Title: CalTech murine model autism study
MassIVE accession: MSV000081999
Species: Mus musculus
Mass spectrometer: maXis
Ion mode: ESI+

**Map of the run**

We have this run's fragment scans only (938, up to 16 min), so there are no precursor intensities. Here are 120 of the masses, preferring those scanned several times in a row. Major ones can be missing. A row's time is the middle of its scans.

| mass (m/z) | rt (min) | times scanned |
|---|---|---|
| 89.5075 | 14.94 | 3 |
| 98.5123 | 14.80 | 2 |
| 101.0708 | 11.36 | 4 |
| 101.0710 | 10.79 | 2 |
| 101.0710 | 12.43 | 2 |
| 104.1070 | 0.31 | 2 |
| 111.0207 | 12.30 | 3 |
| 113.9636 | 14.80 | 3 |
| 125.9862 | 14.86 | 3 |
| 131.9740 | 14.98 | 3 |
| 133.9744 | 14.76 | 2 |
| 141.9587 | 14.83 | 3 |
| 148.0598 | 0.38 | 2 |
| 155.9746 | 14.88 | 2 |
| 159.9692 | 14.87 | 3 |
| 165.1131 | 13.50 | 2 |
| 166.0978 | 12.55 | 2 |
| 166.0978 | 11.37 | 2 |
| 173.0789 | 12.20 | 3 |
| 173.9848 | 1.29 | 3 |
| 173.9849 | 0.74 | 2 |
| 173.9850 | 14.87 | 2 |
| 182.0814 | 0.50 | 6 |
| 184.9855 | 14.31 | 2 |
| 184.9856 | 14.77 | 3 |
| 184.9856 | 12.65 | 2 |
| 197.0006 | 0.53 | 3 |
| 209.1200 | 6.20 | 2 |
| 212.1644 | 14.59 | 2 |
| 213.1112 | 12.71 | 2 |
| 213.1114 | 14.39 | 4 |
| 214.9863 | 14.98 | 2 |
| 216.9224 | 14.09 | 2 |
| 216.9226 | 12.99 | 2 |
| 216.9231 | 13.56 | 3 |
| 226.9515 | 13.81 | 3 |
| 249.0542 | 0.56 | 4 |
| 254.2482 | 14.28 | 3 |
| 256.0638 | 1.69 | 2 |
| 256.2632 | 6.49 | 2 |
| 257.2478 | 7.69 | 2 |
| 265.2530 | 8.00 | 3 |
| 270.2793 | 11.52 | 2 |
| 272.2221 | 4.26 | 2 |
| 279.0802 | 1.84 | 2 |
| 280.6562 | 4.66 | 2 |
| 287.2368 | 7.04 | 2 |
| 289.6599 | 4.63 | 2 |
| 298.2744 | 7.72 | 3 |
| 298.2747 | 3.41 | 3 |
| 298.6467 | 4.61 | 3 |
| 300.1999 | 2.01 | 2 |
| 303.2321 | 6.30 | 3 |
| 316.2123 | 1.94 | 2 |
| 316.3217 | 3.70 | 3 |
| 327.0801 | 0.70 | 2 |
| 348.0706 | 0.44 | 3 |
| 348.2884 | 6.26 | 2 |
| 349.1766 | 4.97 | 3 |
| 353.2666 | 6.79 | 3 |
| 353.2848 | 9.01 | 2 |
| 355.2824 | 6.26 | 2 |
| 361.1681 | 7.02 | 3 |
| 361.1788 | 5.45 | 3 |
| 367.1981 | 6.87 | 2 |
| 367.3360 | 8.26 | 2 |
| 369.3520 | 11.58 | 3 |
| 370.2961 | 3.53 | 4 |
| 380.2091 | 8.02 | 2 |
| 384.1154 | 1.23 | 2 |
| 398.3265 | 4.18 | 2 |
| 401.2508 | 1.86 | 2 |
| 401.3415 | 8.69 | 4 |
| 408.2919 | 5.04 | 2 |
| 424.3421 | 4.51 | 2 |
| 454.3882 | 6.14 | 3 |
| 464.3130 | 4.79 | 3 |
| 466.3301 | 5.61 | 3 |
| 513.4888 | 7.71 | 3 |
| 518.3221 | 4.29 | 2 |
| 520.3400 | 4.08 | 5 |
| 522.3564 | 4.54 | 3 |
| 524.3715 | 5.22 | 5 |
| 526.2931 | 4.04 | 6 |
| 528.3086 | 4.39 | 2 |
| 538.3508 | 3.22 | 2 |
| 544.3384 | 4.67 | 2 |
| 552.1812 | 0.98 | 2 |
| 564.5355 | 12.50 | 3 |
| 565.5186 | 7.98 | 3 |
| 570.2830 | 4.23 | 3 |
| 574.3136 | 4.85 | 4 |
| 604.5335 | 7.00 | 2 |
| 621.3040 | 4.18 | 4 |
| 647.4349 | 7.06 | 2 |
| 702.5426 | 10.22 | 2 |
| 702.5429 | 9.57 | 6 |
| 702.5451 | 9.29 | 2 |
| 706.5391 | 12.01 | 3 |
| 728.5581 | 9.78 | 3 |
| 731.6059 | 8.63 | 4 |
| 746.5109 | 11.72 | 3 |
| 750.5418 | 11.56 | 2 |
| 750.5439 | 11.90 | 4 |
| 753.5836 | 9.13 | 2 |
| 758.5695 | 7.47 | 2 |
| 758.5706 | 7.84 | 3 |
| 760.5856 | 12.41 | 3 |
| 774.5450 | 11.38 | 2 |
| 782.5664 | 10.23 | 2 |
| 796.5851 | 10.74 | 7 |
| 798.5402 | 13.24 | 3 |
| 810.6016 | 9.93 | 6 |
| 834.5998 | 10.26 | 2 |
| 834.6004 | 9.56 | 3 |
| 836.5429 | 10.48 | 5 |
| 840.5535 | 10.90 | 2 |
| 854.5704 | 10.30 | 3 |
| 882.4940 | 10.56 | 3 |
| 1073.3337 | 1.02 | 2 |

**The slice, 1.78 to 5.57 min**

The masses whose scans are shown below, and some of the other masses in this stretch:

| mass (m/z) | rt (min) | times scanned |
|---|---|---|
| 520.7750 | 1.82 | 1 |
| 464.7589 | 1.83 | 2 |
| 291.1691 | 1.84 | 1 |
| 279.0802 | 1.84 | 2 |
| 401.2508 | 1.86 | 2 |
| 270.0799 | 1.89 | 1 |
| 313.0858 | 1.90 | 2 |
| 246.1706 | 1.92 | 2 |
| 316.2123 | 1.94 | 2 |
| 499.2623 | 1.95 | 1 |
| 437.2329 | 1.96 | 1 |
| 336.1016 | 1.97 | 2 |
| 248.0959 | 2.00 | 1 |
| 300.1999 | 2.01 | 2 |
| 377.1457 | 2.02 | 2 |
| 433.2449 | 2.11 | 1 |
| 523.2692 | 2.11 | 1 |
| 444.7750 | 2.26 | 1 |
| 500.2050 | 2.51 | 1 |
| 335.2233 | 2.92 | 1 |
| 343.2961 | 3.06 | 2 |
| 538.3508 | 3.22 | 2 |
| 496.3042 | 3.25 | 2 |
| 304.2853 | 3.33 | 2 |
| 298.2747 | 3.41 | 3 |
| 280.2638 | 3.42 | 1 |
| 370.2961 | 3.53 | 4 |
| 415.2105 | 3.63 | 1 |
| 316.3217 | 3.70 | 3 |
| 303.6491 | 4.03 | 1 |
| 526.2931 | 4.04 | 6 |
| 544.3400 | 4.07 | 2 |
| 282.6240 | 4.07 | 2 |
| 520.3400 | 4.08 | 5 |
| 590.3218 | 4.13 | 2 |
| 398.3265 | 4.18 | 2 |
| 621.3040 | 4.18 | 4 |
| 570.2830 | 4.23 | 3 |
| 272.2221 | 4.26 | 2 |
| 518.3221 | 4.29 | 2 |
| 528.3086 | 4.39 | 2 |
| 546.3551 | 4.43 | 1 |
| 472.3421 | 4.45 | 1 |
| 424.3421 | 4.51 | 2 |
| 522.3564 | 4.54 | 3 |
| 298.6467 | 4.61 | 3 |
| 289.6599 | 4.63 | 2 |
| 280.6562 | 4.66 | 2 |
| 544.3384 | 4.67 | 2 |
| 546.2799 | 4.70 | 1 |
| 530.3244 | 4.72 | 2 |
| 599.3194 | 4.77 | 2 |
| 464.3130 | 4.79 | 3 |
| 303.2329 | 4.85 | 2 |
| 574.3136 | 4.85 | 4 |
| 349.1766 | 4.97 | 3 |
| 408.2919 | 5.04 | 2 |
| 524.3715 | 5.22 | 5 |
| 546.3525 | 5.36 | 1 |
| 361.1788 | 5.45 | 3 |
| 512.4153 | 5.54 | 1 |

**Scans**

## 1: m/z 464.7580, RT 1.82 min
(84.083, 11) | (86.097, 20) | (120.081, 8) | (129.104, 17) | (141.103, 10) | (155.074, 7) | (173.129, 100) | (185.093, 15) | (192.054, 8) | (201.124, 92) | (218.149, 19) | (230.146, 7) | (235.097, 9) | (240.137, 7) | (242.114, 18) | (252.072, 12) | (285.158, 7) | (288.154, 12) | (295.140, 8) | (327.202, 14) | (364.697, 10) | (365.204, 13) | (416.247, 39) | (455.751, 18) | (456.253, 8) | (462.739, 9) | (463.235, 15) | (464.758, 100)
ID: Small ions: 141.103 C7H13N2O+, 120.081 C8H10N+. Formula: undetermined. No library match.

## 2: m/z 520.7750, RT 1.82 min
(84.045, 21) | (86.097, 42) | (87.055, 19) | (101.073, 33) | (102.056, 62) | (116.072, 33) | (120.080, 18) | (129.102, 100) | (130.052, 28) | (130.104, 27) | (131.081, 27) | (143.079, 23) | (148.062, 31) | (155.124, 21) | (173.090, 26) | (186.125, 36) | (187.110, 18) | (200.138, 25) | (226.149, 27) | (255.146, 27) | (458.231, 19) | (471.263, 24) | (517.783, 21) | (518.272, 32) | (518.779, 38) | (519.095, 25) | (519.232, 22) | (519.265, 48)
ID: Small ions: 148.062 C6H6N5+, 129.102 C6H13N2O+, 120.080 C8H10N+, 87.055 C3H7N2O+. Formula: undetermined. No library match.

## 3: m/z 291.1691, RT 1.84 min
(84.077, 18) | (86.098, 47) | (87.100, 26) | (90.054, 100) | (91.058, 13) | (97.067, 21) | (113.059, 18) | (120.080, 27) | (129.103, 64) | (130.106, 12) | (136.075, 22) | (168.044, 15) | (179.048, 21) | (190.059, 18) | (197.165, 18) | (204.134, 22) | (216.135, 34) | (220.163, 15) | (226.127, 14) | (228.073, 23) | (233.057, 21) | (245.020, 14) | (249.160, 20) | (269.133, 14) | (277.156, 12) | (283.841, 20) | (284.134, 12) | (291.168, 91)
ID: Small ions: 136.075 C8H10NO+, 129.103 C6H13N2O+, 120.080 C8H10N+. Formula: undetermined. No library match.

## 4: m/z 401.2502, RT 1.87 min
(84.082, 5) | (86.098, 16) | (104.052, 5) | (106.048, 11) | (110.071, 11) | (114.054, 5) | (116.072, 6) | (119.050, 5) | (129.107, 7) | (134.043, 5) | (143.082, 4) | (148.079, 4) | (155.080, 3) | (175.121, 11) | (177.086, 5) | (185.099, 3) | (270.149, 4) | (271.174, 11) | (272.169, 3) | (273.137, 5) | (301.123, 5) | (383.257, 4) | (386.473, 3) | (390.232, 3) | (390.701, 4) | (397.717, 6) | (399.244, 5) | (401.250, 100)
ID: Small ions: 143.082 C6H11N2O2+, 110.071 C5H8N3+. Formula: undetermined. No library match.

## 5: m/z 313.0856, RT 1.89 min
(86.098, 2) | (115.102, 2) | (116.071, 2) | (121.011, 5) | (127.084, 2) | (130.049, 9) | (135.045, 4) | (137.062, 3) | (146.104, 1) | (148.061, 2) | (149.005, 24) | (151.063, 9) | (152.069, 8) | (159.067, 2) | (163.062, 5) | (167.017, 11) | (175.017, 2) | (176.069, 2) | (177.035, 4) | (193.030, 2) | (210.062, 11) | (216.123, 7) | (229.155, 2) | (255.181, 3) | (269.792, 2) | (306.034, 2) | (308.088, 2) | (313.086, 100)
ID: Small ions: 159.067 C8H7N4+, 148.061 C5H10NO4+, 130.049 C5H8NO3+, 116.071 C5H10NO2+. Formula: undetermined. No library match.

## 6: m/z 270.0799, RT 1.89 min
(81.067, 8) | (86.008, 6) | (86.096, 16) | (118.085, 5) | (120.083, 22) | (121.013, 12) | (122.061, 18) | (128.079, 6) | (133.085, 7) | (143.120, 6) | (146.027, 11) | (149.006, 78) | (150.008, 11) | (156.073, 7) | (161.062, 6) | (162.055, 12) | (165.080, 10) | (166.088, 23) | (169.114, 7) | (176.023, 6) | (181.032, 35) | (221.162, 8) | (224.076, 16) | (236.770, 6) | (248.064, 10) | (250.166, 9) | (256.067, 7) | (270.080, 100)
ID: Small ions: 86.096 C5H12N+. Ranked ion formulas (unconfirmed): C12H16NO4S+ 0.25. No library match.

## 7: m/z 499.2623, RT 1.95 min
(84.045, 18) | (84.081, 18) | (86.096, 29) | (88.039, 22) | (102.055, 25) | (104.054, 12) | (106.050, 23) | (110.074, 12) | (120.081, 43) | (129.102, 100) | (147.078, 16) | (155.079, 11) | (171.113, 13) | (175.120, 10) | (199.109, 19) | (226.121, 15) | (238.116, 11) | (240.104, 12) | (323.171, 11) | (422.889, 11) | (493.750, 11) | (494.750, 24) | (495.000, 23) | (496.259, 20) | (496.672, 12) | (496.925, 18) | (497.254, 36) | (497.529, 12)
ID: Small ions: 171.113 C8H15N2O2+, 129.102 C6H13N2O+, 120.081 C8H10N+, 106.050 C3H8NO3+, 102.055 C4H8NO2+, 86.096 C5H12N+, 84.081 C5H10N+, 84.045 C4H6NO+. Formula: undetermined. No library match.

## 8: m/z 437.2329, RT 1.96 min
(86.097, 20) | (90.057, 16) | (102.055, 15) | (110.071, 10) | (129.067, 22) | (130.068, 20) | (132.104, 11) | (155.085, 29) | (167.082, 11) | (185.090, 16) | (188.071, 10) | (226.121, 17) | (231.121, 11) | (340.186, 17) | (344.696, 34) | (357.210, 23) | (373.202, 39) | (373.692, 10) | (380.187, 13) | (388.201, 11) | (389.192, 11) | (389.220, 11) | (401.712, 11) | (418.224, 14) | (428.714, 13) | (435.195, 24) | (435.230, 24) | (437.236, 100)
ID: Small ions: 167.082 C8H11N2O2+, 155.085 C12H11+, 102.055 C4H8NO2+, 86.097 C5H12N+. Formula: undetermined. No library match.

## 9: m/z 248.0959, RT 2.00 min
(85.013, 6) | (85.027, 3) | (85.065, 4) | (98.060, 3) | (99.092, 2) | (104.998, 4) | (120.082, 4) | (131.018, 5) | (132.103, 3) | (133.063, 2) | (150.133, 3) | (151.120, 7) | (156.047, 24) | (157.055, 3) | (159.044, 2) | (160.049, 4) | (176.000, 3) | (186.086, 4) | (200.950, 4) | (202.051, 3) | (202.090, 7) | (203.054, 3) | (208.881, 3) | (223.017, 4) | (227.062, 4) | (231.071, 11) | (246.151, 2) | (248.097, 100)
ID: Neutral losses: CH2O2 to 202.090. Small ions: 98.060 C5H8NO+, 85.065 C5H9O+. Formula: undetermined. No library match.

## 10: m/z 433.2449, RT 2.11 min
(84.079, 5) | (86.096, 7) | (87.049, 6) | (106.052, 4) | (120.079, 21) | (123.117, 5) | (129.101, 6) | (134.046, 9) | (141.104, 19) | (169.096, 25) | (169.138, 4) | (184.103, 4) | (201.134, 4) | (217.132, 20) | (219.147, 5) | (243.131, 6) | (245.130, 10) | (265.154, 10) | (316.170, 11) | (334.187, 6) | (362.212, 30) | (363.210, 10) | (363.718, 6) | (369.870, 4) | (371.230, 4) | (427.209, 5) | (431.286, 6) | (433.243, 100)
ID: Best ion formula, uncertain: C22H33N4O5+.
Annotated peaks:
- 86.096: C5H12N+
- 106.052: C6H6N2+•
- 123.117: C9H15+
- 169.096: C8H13N2O2+
- 201.134: C8H17N4O2+
- 316.170: C20H20N4+•
- 362.212: C22H26N4O+•
- 433.243: C22H33N4O5+ (precursor)

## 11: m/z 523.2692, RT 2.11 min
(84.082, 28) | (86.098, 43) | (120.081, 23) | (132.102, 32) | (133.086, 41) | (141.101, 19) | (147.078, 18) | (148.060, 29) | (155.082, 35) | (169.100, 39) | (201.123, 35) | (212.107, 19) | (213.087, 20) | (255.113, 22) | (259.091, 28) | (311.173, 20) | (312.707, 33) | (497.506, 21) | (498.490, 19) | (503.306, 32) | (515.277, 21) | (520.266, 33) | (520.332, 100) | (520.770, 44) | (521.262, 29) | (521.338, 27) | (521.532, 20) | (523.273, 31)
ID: Small ions: 155.082 C7H11N2O2+, 133.086 C6H13O3+, 132.102 C6H14NO2+. Formula: undetermined. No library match.

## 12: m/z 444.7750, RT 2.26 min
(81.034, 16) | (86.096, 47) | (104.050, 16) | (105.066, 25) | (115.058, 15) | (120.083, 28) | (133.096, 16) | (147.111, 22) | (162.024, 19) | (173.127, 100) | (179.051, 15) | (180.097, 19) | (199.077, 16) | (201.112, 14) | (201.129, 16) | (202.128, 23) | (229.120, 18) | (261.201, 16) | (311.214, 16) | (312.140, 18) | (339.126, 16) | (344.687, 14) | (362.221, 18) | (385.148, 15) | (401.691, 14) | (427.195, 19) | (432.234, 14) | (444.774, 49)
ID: Small ions: 105.066 C3H9N2O2+, 86.096 C5H12N+. Formula: undetermined. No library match.

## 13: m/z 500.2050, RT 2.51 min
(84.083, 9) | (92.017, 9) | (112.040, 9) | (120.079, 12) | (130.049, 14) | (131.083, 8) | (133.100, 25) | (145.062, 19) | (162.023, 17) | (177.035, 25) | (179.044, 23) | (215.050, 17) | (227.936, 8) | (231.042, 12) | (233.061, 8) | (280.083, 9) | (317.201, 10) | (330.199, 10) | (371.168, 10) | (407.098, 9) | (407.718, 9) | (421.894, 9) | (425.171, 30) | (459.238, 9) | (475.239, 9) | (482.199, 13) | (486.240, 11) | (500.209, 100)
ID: Small ions: 130.049 C5H8NO3+, 112.040 C5H6NO2+. Formula: undetermined. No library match.

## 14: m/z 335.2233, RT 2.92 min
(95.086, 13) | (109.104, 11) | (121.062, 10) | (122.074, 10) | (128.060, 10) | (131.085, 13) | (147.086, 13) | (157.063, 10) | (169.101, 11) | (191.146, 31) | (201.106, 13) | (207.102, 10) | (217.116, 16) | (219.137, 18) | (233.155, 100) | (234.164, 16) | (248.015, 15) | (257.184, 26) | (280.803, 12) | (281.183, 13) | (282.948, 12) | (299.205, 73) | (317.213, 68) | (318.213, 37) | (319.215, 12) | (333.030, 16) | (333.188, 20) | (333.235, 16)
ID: Neutral losses: H2O to 317.213. Small ions: 95.086 C7H11+. Formula: undetermined. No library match.

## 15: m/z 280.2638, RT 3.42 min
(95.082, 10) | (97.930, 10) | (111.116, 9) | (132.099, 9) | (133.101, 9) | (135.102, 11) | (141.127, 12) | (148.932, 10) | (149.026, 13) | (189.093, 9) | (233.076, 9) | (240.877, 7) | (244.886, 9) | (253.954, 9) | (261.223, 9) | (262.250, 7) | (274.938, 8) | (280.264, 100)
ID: Best ion formula, uncertain: C18H34NO+.

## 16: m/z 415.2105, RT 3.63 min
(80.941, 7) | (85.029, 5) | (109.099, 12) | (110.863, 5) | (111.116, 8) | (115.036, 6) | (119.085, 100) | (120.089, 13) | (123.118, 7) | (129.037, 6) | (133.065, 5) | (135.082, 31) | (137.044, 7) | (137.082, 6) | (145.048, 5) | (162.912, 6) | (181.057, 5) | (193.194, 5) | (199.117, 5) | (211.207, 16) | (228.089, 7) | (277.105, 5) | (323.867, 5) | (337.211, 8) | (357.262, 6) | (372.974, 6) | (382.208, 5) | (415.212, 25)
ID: C24H31O6+; most likely C24H30O6 as [M+H]+. No structure assigned. A better scan would help confirm this.
Annotated peaks:
- 85.029: C4H5O2+
- 111.116: C8H15+
- 119.085: C9H11+
- 123.118: C9H15+
- 133.065: C9H9O+
- 137.044: C4H9O5+
- 415.212: C24H31O6+ (precursor)

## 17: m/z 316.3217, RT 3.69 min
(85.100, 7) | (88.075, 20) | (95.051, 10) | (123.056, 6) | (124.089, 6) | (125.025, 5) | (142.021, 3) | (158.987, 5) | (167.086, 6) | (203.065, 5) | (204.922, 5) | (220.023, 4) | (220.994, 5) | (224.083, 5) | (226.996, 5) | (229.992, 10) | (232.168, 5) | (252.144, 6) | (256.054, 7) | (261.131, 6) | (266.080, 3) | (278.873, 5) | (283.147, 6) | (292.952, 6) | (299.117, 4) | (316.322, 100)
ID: Best ion formula, uncertain: C19H42NO2+.

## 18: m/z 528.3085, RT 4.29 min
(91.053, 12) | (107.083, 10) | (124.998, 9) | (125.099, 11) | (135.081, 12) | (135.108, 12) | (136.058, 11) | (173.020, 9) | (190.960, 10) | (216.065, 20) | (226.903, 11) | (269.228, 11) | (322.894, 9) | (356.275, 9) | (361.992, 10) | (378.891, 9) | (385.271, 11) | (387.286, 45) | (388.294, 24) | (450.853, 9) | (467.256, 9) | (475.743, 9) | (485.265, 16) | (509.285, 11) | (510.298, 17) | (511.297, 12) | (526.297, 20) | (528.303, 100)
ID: Neutral losses: H2O to 510.298. Small ions: 135.081 C9H11O+. Formula: undetermined. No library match.

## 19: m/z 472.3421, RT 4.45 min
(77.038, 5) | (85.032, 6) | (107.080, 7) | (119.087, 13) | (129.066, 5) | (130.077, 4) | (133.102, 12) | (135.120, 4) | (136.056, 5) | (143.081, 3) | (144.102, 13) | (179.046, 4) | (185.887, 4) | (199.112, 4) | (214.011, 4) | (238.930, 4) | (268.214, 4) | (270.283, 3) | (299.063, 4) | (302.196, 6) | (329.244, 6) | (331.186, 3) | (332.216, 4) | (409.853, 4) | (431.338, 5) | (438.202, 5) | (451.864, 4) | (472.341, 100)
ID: Best ion formula, uncertain: C29H46NO4+.

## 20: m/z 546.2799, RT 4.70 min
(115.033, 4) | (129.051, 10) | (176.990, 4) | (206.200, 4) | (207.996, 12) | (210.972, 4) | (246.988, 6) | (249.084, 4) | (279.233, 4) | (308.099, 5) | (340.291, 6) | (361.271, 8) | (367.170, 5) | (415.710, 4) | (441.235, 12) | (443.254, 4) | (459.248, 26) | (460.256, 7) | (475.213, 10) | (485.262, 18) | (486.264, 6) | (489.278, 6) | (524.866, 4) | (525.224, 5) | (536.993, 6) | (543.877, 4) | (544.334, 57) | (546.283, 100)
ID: Best ion formula, uncertain: C24H46NNaO9P+.

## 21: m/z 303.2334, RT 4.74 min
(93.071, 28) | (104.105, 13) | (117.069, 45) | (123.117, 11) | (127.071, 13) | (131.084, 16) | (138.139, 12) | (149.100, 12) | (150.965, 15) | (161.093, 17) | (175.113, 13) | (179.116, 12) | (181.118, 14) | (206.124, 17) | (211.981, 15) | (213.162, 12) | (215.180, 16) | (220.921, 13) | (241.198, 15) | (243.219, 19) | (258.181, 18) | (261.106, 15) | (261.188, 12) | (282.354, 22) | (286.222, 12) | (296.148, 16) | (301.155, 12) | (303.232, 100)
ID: Best ion formula, uncertain: C20H31O2+. A better scan would help confirm this. Some main peaks are unassigned, so the spectrum may be mixed.

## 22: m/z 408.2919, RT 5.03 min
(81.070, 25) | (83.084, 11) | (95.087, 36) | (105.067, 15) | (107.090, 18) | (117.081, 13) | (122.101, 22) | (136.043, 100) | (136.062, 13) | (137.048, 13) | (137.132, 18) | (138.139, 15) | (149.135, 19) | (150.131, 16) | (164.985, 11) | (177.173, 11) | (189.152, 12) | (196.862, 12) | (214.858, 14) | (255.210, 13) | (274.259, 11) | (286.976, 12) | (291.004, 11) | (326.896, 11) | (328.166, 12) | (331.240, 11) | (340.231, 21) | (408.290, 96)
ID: Small ions: 137.132 C10H17+, 136.062 C5H6N5+, 81.070 C6H9+. Formula: undetermined. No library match.

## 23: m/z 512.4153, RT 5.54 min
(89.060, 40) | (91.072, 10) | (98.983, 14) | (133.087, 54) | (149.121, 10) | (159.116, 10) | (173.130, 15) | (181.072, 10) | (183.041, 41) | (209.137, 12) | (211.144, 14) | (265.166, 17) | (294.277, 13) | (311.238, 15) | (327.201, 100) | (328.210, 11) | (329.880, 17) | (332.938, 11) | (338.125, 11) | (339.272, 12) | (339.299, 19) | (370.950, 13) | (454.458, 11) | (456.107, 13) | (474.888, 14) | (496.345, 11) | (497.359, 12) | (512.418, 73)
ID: Best ion formula, uncertain: C26H58NO8+.

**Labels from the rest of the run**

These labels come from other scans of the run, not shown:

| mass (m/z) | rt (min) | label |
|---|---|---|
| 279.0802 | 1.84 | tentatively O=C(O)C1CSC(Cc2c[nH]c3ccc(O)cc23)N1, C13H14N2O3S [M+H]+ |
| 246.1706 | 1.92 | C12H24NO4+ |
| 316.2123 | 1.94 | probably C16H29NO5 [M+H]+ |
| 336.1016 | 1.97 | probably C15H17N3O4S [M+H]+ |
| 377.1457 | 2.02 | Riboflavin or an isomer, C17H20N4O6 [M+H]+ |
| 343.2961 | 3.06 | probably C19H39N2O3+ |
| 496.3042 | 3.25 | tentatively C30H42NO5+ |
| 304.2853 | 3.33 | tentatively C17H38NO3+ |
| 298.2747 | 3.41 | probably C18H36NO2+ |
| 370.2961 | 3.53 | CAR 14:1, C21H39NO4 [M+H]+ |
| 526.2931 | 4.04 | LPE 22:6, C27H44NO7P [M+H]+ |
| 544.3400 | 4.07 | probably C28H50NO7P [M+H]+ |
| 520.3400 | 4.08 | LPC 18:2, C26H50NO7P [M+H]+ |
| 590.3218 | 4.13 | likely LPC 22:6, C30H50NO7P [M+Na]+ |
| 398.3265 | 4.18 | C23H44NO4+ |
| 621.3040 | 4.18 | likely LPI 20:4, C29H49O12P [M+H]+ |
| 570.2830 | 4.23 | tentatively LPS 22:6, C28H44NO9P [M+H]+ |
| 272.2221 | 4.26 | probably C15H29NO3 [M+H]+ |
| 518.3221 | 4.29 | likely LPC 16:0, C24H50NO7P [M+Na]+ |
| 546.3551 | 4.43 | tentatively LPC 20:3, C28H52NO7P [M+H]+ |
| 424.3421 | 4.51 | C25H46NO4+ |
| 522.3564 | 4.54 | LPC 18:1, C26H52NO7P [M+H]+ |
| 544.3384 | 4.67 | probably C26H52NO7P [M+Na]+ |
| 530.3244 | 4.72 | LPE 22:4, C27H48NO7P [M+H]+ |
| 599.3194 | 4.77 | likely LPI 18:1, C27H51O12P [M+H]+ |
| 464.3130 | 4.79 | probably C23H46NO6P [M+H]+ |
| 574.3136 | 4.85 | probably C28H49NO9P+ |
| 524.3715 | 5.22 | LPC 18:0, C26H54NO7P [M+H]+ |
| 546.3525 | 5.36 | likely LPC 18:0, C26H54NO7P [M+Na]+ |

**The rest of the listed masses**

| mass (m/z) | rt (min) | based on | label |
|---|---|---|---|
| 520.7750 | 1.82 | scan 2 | unknown |
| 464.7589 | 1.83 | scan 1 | unknown |
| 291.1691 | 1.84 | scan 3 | unknown |
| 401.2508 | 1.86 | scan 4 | unknown |
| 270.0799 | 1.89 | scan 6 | unknown |
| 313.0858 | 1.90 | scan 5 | unknown |
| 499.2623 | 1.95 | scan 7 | unknown |
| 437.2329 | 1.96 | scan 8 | unknown |
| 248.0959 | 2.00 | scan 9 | unknown |
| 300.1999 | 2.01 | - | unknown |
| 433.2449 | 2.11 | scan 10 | tentatively C22H33N4O5+ |
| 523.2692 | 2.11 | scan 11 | unknown |
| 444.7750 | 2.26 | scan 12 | unknown |
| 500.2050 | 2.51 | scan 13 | unknown |
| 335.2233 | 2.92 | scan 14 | unknown |
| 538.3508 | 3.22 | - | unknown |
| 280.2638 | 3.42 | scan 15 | tentatively C18H34NO+ |
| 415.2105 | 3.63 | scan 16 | probably C24H30O6 [M+H]+ |
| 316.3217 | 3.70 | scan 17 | tentatively C19H42NO2+ |
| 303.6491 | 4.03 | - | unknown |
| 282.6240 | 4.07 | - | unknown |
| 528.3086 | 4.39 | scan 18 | unknown |
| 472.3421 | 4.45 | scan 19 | tentatively C29H46NO4+ |
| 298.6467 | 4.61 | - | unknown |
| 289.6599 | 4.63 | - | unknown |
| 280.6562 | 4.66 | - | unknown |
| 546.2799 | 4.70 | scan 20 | tentatively C24H46NNaO9P+ |
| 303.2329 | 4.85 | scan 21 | tentatively C20H31O2+ (the spectrum may be mixed) |
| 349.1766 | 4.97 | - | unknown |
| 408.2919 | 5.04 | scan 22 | unknown |
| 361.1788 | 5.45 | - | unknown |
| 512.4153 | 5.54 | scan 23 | tentatively C26H58NO8+ |